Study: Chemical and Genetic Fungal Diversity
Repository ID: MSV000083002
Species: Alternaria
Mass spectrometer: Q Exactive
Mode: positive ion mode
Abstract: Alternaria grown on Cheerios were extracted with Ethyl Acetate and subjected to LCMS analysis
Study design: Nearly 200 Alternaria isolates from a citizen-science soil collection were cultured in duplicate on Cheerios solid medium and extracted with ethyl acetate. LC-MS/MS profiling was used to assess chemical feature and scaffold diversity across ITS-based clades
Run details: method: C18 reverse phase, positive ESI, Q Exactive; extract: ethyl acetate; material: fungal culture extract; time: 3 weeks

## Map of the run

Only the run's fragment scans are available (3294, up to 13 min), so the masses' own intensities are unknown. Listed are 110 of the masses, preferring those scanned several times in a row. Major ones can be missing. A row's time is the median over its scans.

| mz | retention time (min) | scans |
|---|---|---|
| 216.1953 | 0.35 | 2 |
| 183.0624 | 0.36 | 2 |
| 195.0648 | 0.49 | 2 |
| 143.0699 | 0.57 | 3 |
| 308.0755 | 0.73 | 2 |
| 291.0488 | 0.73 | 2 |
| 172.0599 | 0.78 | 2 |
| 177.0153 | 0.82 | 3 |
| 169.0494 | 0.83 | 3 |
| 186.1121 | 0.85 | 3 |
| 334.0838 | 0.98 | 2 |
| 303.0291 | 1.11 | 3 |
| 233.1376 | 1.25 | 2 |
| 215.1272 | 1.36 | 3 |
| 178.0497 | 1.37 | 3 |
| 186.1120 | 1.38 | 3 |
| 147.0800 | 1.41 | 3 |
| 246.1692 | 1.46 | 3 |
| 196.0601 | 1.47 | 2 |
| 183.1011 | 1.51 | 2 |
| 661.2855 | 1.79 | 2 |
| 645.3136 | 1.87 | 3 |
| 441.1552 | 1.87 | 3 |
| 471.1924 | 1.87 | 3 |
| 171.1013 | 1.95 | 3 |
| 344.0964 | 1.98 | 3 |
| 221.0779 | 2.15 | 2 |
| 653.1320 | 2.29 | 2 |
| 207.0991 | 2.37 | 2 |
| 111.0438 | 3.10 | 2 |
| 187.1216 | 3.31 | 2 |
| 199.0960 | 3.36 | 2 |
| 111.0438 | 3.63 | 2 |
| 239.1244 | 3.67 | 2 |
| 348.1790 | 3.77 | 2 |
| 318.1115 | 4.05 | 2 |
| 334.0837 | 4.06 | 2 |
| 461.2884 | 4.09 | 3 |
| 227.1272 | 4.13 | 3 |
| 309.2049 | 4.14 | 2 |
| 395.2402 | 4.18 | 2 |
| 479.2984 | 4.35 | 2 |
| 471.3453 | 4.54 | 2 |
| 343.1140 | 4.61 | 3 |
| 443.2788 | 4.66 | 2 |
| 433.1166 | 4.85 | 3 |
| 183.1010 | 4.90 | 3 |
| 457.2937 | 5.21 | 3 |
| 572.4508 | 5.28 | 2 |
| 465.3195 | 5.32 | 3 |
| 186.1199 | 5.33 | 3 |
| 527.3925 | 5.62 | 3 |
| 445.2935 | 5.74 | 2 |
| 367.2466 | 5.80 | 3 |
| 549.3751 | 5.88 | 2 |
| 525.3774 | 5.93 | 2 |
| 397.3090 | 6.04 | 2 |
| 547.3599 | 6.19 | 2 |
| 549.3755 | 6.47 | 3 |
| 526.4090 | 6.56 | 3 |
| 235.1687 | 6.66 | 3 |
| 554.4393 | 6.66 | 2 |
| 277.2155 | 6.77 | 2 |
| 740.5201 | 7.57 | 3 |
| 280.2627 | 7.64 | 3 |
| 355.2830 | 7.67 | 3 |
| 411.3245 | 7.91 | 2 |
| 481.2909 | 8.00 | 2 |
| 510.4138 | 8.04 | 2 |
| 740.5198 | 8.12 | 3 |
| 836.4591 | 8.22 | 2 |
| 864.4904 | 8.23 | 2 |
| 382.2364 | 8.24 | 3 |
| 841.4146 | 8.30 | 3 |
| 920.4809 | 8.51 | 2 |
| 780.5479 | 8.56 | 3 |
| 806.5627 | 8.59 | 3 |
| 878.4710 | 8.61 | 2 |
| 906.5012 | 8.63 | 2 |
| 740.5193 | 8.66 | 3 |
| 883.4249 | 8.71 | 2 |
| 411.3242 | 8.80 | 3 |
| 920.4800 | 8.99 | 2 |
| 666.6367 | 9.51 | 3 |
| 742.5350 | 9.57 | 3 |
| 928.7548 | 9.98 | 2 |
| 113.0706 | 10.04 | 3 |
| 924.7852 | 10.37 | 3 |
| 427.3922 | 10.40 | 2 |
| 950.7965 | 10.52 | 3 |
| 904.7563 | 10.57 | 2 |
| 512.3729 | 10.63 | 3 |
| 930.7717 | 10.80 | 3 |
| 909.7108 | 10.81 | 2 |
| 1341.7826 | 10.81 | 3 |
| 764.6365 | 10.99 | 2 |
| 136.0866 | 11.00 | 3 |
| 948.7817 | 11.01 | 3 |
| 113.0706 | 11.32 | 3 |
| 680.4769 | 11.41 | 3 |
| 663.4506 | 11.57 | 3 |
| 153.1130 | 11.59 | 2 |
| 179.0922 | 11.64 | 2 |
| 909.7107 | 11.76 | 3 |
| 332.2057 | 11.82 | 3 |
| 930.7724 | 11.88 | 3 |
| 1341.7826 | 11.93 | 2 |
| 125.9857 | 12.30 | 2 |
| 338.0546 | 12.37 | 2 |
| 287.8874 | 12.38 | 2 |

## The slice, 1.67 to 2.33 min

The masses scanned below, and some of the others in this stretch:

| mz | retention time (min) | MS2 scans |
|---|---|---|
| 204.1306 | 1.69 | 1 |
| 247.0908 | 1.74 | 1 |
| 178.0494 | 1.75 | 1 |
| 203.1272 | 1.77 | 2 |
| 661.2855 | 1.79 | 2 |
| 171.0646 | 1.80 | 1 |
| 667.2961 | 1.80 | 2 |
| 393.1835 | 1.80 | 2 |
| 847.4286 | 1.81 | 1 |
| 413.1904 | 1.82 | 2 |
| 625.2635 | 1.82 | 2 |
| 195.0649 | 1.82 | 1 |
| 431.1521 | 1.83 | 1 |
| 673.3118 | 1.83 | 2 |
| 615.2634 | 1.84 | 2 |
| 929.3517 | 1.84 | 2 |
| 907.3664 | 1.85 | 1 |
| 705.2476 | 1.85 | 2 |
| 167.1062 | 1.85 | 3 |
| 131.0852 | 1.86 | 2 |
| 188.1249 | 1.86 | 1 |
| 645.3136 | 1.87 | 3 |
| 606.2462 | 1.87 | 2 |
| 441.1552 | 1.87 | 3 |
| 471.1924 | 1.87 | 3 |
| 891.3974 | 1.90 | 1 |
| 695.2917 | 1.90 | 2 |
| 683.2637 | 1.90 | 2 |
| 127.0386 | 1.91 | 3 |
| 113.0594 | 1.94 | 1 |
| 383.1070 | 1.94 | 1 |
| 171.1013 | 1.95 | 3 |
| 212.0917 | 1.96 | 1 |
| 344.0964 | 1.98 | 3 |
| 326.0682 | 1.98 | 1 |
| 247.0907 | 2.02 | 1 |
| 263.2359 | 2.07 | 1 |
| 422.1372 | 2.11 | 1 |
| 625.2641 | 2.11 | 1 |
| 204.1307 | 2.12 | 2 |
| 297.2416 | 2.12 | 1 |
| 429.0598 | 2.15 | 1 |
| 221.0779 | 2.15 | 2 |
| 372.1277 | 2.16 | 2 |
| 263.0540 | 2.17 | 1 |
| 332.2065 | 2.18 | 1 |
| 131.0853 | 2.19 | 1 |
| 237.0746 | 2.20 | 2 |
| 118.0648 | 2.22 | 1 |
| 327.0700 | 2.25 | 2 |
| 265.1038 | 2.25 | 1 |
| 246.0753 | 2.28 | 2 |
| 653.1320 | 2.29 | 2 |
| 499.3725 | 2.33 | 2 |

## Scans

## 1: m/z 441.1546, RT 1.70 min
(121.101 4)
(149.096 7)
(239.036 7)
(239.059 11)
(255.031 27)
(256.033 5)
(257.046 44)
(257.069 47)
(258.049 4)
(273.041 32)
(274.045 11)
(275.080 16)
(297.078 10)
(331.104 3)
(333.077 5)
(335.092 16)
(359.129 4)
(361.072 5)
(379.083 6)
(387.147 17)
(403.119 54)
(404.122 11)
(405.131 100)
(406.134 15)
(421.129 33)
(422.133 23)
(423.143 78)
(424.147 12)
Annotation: Mass differences fit H2O to 423.143. Low-mass fragments fit 149.096 C10H13O+.

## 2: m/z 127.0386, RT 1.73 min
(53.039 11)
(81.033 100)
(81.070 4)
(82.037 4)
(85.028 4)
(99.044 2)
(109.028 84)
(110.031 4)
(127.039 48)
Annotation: Ion formula C6H7O3+; adduct and structure open.
Peaks:
m/z 53.039 C4H5+ (loss of C2H2O3)
m/z 81.033 C5H5O+ (loss of CH2O2)
m/z 109.028 C6H5O2+ (loss of H2O)
m/z 127.039 precursor

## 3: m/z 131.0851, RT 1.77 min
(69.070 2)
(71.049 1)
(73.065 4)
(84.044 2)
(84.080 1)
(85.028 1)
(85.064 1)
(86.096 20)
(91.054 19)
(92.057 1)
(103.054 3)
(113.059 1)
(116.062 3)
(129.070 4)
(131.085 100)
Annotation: Mass differences fit C2H4 to 103.054. Low-mass fragments fit 129.070 C10H9+, 103.054 C8H7+, 91.054 C7H7+.

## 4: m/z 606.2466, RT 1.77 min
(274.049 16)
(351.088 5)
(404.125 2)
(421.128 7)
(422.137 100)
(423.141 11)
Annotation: Formula candidates: C29H40N3O9S+ 0.11.

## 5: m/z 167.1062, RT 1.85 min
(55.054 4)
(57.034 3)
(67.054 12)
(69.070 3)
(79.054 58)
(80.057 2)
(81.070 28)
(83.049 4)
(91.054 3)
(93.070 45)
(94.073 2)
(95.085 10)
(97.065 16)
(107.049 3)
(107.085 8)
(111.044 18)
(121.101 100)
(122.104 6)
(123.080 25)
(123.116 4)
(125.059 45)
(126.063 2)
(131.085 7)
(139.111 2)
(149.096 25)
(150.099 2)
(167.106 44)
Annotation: Ion formula C10H15O2+; adduct and structure open.
Peaks:
m/z 67.054 C5H7+
m/z 79.054 C6H7+ (loss of C4H8O2)
m/z 81.070 C6H9+ (loss of C4H6O2)
m/z 93.070 C7H9+ (loss of C3H6O2)
m/z 95.085 C7H11+ (loss of C3H4O2)
m/z 97.065 C6H9O+ (loss of C4H6O)
m/z 107.085 C8H11+ (loss of C2H4O2)
m/z 111.044 C6H7O2+ (loss of C4H8)
m/z 123.080 C8H11O+ (loss of C2H4O)
m/z 125.059 C7H9O2+ (loss of C3H6)
m/z 131.085 C10H11+ (loss of 2 H2O)
m/z 149.096 C10H13O+ (loss of H2O)
m/z 167.106 precursor

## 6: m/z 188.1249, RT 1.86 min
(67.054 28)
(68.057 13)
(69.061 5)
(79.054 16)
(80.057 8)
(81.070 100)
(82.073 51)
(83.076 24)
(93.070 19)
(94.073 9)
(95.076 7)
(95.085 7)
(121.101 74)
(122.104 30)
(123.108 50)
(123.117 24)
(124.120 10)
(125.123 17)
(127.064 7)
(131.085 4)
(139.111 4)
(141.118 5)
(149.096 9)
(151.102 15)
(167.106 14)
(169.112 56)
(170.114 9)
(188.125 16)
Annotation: No confident match or formula.

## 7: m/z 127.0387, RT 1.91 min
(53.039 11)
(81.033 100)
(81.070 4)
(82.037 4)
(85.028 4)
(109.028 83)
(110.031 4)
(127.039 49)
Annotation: Ion formula C6H7O3+; adduct and structure open.
Peaks:
m/z 53.039 C4H5+ (loss of C2H2O3)
m/z 81.033 C5H5O+ (loss of CH2O2)
m/z 109.028 C6H5O2+ (loss of H2O)
m/z 127.039 precursor

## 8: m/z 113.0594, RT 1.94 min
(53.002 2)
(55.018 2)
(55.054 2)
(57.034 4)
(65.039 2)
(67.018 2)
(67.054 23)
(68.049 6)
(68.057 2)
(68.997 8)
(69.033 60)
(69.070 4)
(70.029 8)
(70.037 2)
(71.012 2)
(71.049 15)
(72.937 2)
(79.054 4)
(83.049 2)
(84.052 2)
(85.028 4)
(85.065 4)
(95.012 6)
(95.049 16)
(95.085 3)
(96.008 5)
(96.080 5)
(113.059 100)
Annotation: Ion formula C6H9O2+; adduct and structure open.
Peaks:
m/z 53.002 C3HO+ (loss of C3H8O)
m/z 57.034 C3H5O+ (loss of C3H4O)
m/z 67.054 C5H7+ (loss of CH2O2)
m/z 68.997 C3HO2+ (loss of C3H8)
m/z 69.033 C4H5O+ (loss of C2H4O)
m/z 69.070 C5H9+ (loss of CO2)
m/z 71.049 C4H7O+ (loss of C2H2O)
m/z 85.028 C4H5O2+ (loss of C2H4)
m/z 85.065 C5H9O+ (loss of CO)
m/z 95.049 C6H7O+ (loss of H2O)
m/z 113.059 precursor

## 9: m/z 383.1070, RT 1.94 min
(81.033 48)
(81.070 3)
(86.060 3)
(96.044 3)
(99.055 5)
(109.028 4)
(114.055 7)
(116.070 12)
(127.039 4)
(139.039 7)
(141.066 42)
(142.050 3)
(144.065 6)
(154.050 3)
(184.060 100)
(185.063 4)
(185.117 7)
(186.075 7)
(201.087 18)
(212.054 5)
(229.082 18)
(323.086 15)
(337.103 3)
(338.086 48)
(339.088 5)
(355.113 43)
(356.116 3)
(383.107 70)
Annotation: Best formula C16H18N2O9 as [M+H]+; not identified further.
Peaks:
m/z 81.033 C5H5O+
m/z 99.055 C4H7N2O+
m/z 114.055 C5H8NO2+
m/z 116.070 C5H10NO2+
m/z 139.039 C7H7O3+
m/z 141.066 C6H9N2O2+
m/z 144.065 C6H10NO3+
m/z 184.060 C8H10NO4+
m/z 186.075 C8H12NO4+
m/z 201.087 C8H13N2O4+
m/z 212.054 C9H10NO5+
m/z 229.082 C9H13N2O5+
m/z 323.086 C14H15N2O7+ (loss of C2H4O2)
m/z 338.086 C15H16NO8+ (loss of CH3NO)
m/z 355.113 C15H19N2O8+ (loss of CO)
m/z 383.107 precursor

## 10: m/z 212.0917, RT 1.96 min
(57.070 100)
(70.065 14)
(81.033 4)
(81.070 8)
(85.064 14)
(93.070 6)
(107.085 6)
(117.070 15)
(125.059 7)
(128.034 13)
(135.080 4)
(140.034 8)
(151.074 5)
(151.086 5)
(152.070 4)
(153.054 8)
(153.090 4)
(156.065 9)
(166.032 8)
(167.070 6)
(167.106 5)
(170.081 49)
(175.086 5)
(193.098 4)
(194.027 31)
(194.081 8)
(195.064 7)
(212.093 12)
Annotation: Ion formula C10H14NO4+; adduct and structure open.
Peaks:
m/z 57.070 C4H9+
m/z 70.065 C4H8N+
m/z 81.033 C5H5O+
m/z 81.070 C6H9+
m/z 85.064 C5H9O+
m/z 93.070 C7H9+
m/z 107.085 C8H11+
m/z 117.070 C9H9+ (loss of CH5NO4)
m/z 125.059 C7H9O2+ (loss of C3H5NO2)
m/z 128.034 C5H6NO3+ (loss of C5H8O)
m/z 135.080 C9H11O+ (loss of CH3NO3)
m/z 140.034 C6H6NO3+ (loss of C4H8O)
m/z 152.070 C8H10NO2+ (loss of C2H4O2)
m/z 153.054 C8H9O3+ (loss of C2H5NO)
m/z 153.090 C9H13O2+ (loss of CHNO2)
m/z 156.065 C7H10NO3+ (loss of C3H4O)
m/z 167.070 C9H11O3+ (loss of CH3NO)
m/z 170.081 C8H12NO3+ (loss of C2H2O)
m/z 194.081 C10H12NO3+ (loss of H2O)
m/z 195.064 C10H11O4+ (loss of NH3)
m/z 212.093 precursor

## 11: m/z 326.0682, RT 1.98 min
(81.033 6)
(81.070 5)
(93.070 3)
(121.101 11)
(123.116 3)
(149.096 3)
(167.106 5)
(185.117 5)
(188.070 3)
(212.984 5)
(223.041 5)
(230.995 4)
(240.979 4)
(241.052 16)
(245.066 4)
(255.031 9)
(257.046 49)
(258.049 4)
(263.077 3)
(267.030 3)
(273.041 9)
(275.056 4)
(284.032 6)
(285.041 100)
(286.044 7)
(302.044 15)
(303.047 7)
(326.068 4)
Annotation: Reads as iron adduct ion (FeC13H20NO5+).

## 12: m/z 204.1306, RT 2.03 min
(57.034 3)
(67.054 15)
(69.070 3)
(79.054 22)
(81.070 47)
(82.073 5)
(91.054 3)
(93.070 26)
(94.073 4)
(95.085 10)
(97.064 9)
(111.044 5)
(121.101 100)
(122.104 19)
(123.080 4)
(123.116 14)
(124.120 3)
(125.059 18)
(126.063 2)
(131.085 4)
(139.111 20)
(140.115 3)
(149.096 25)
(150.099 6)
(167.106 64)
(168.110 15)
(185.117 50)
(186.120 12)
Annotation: Likely formula C10H18O4 ([M+H]+, ion C10H19O4+). What was isolated is the M+1 isotope of that ion.

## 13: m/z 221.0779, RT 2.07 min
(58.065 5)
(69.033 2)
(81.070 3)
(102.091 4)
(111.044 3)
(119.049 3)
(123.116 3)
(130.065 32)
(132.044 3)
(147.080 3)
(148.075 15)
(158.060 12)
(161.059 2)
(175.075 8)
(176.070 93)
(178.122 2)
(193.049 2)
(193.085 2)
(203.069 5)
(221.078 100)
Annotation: Ion formula C10H14NaO4+; adduct and structure open. This scan alone may not settle the call. Much of the strong signal is not assigned to this ion.

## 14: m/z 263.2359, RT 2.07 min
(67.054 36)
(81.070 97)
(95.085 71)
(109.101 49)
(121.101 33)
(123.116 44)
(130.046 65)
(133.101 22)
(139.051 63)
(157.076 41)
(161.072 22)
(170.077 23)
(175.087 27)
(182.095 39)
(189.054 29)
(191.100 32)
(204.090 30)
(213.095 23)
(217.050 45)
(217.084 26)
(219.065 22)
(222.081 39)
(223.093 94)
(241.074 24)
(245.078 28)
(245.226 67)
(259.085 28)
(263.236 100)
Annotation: Ion formula C18H31O+; adduct and structure open.

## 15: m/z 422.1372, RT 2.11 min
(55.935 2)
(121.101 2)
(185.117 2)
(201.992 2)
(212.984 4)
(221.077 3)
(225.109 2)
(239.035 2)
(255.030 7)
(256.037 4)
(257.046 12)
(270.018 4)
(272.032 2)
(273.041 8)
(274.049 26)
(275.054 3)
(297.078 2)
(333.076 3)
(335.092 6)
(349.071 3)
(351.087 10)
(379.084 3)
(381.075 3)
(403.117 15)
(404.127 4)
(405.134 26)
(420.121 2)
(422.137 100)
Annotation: Reads as iron adduct ion (FeC17H33NO5Cl+).

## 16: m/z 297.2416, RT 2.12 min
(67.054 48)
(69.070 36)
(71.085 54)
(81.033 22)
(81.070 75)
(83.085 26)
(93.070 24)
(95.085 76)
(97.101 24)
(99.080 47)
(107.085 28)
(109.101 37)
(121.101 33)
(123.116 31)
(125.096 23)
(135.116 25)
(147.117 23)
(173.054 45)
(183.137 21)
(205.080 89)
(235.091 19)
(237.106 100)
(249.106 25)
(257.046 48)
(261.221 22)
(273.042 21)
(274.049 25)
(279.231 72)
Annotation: Ion formula C18H33O3+; adduct and structure open.
Peaks:
m/z 67.054 C5H7+
m/z 69.070 C5H9+
m/z 71.085 C5H11+
m/z 81.033 C5H5O+
m/z 81.070 C6H9+
m/z 83.085 C6H11+
m/z 93.070 C7H9+
m/z 95.085 C7H11+
m/z 97.101 C7H13+
m/z 99.080 C6H11O+
m/z 107.085 C8H11+
m/z 109.101 C8H13+
m/z 123.116 C9H15+
m/z 125.096 C8H13O+
m/z 135.116 C10H15+
m/z 147.117 C11H15+
m/z 183.137 C11H19O2+
m/z 261.221 C18H29O+ (loss of 2 H2O)
m/z 279.231 C18H31O2+ (loss of H2O)

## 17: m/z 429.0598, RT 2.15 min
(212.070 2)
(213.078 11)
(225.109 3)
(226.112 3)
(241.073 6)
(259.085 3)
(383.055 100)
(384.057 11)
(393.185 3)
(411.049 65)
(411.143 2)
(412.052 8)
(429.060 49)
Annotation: Formula candidates: C18H19Cl2N2O6+ 0.70. If right, neutral C18H18Cl2N2O6, [M+H]+. Under C18H19Cl2N2O6+: assigned ions: 411.049 C18H17Cl2N2O5+, 383.055 C17H17Cl2N2O4+, 241.073 C11H14ClN2O2+, 213.078 C10H14ClN2O+. Mass differences fit H2O to 411.049, CH2O2 to 383.055.

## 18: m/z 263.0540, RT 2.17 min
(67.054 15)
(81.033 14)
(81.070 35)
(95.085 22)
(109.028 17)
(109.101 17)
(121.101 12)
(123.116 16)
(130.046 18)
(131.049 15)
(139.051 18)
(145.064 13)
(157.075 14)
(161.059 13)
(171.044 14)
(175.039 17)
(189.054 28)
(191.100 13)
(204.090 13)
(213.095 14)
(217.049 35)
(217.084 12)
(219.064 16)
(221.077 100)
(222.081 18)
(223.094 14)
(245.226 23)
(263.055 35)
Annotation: Tentative composition C13H11O6+. Another ion of the same compound would help confirm this.

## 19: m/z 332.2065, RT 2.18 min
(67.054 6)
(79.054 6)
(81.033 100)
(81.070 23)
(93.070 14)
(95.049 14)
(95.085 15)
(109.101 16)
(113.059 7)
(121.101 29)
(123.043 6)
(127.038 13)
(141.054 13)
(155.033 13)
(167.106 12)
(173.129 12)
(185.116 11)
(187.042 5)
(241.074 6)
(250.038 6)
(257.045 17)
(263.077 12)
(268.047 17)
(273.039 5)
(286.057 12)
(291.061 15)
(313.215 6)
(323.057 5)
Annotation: Tentative composition C16H30NO6+. This scan alone may not settle the call.
Peaks:
m/z 67.054 C5H7+
m/z 79.054 C6H7+
m/z 81.033 C5H5O+
m/z 81.070 C6H9+
m/z 93.070 C7H9+
m/z 95.049 C6H7O+
m/z 95.085 C7H11+
m/z 109.101 C8H13+
m/z 113.059 C6H9O2+
m/z 123.043 C7H7O2+
m/z 127.038 C6H7O3+
m/z 141.054 C7H9O3+
m/z 155.033 C7H7O4+
m/z 167.106 C10H15O2+
m/z 185.116 C10H17O3+

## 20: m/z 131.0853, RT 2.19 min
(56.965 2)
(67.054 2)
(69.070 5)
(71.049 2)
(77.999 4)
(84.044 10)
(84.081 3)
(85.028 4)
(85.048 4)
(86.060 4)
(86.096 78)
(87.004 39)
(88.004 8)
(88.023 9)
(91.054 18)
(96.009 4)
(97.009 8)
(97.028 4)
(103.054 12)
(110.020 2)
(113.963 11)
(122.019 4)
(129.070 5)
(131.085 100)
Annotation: Mass differences fit C2H4 to 103.054. Low-mass fragments fit 129.070 C10H9+, 103.054 C8H7+, 91.054 C7H7+.

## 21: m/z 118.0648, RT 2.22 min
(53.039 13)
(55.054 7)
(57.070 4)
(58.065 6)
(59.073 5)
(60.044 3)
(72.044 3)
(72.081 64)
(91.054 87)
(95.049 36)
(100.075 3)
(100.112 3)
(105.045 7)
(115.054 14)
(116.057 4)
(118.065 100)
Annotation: Tentative composition C8H8N+.

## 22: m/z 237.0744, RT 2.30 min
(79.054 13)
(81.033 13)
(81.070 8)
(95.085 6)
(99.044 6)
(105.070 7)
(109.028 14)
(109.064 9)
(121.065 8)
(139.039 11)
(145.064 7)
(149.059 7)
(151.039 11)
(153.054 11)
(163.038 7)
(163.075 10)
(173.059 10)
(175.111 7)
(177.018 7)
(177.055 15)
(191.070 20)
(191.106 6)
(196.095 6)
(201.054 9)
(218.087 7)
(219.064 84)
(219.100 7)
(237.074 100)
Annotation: Ion formula C12H13O5+; adduct and structure open. This scan alone may not settle the call.
Peaks:
m/z 79.054 C6H7+
m/z 81.033 C5H5O+
m/z 81.070 C6H9+
m/z 99.044 C5H7O2+
m/z 105.070 C8H9+
m/z 109.028 C6H5O2+
m/z 109.064 C7H9O+
m/z 121.065 C8H9O+
m/z 139.039 C7H7O3+ (loss of C5H6O2)
m/z 145.064 C10H9O+ (loss of C2H4O4)
m/z 149.059 C9H9O2+ (loss of C3H4O3)
m/z 151.039 C8H7O3+ (loss of C4H6O2)
m/z 153.054 C8H9O3+ (loss of C4H4O2)
m/z 163.038 C9H7O3+ (loss of C3H6O2)
m/z 163.075 C10H11O2+ (loss of C2H2O3)
m/z 173.059 C11H9O2+ (loss of CH2O2 + H2O)
m/z 177.018 C9H5O4+ (loss of C3H8O)
m/z 177.055 C10H9O3+ (loss of C2H4O2)
m/z 191.070 C11H11O3+ (loss of CH2O2)
m/z 201.054 C12H9O3+ (loss of 2 H2O)
m/z 219.064 C12H11O4+ (loss of H2O)
m/z 237.074 precursor

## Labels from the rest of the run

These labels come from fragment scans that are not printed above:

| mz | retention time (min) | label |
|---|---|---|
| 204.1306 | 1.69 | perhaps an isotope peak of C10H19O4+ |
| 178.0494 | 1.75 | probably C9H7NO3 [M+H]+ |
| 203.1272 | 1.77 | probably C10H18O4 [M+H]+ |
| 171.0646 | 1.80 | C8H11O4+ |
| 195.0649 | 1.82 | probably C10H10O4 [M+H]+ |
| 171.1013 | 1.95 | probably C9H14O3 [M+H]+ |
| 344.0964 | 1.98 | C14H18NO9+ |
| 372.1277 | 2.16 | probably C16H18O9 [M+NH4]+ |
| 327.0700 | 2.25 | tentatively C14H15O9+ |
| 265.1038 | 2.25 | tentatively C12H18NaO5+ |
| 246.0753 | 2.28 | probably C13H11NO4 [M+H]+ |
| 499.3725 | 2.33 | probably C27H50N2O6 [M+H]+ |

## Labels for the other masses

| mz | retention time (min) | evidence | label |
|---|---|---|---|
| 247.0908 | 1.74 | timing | probably [M+2Na-H]+ of the molecule that gives 203.1272 (C10H18O4) |
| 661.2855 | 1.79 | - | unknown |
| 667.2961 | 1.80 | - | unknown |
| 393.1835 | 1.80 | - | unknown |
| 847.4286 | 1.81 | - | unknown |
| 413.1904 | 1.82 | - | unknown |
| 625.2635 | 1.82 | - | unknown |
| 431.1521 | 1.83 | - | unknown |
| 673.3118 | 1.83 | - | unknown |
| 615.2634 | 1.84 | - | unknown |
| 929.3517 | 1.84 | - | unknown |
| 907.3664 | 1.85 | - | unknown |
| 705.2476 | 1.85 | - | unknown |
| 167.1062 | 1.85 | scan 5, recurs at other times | C10H15O2+ (perhaps background, or a peak's tail) |
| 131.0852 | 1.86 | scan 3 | unknown |
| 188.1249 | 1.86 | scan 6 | unknown |
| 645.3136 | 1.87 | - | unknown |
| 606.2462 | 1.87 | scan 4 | unknown |
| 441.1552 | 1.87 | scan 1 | unknown |
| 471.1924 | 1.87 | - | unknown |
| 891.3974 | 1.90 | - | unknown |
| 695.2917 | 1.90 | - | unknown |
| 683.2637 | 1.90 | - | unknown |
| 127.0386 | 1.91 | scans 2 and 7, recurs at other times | C6H7O3+ (perhaps background, or a peak's tail) |
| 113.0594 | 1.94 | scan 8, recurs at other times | C6H9O2+ (perhaps background, or a peak's tail) |
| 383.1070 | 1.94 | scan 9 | probably C16H18N2O9 [M+H]+ |
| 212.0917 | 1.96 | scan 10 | C10H14NO4+ |
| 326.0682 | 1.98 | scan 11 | probably an iron adduct ion |
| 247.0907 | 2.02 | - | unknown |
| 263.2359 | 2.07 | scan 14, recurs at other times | probably C18H31O+ (perhaps background, or a peak's tail) |
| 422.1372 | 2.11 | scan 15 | probably an iron adduct ion |
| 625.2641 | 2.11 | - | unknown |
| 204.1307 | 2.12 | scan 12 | perhaps an isotope peak of C10H19O4+ |
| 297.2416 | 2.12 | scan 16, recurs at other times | C18H33O3+ (perhaps background, or a peak's tail) |
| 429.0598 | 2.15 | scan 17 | unknown |
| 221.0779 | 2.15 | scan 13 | probably C10H14NaO4+ (the spectrum may be mixed) |
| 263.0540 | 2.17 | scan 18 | tentatively C13H11O6+ |
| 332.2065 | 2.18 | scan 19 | tentatively C16H30NO6+ |
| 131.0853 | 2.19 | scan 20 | unknown |
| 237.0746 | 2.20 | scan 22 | probably C12H13O5+ |
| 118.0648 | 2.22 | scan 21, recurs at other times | tentatively C8H8N+ (perhaps background, or a peak's tail) |
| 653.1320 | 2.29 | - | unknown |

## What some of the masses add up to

- At 1.77 min, 2 masses probably come from one molecule, C10H18O4: 203.1272 [M+H]+ and 247.0908 [M+2Na-H]+.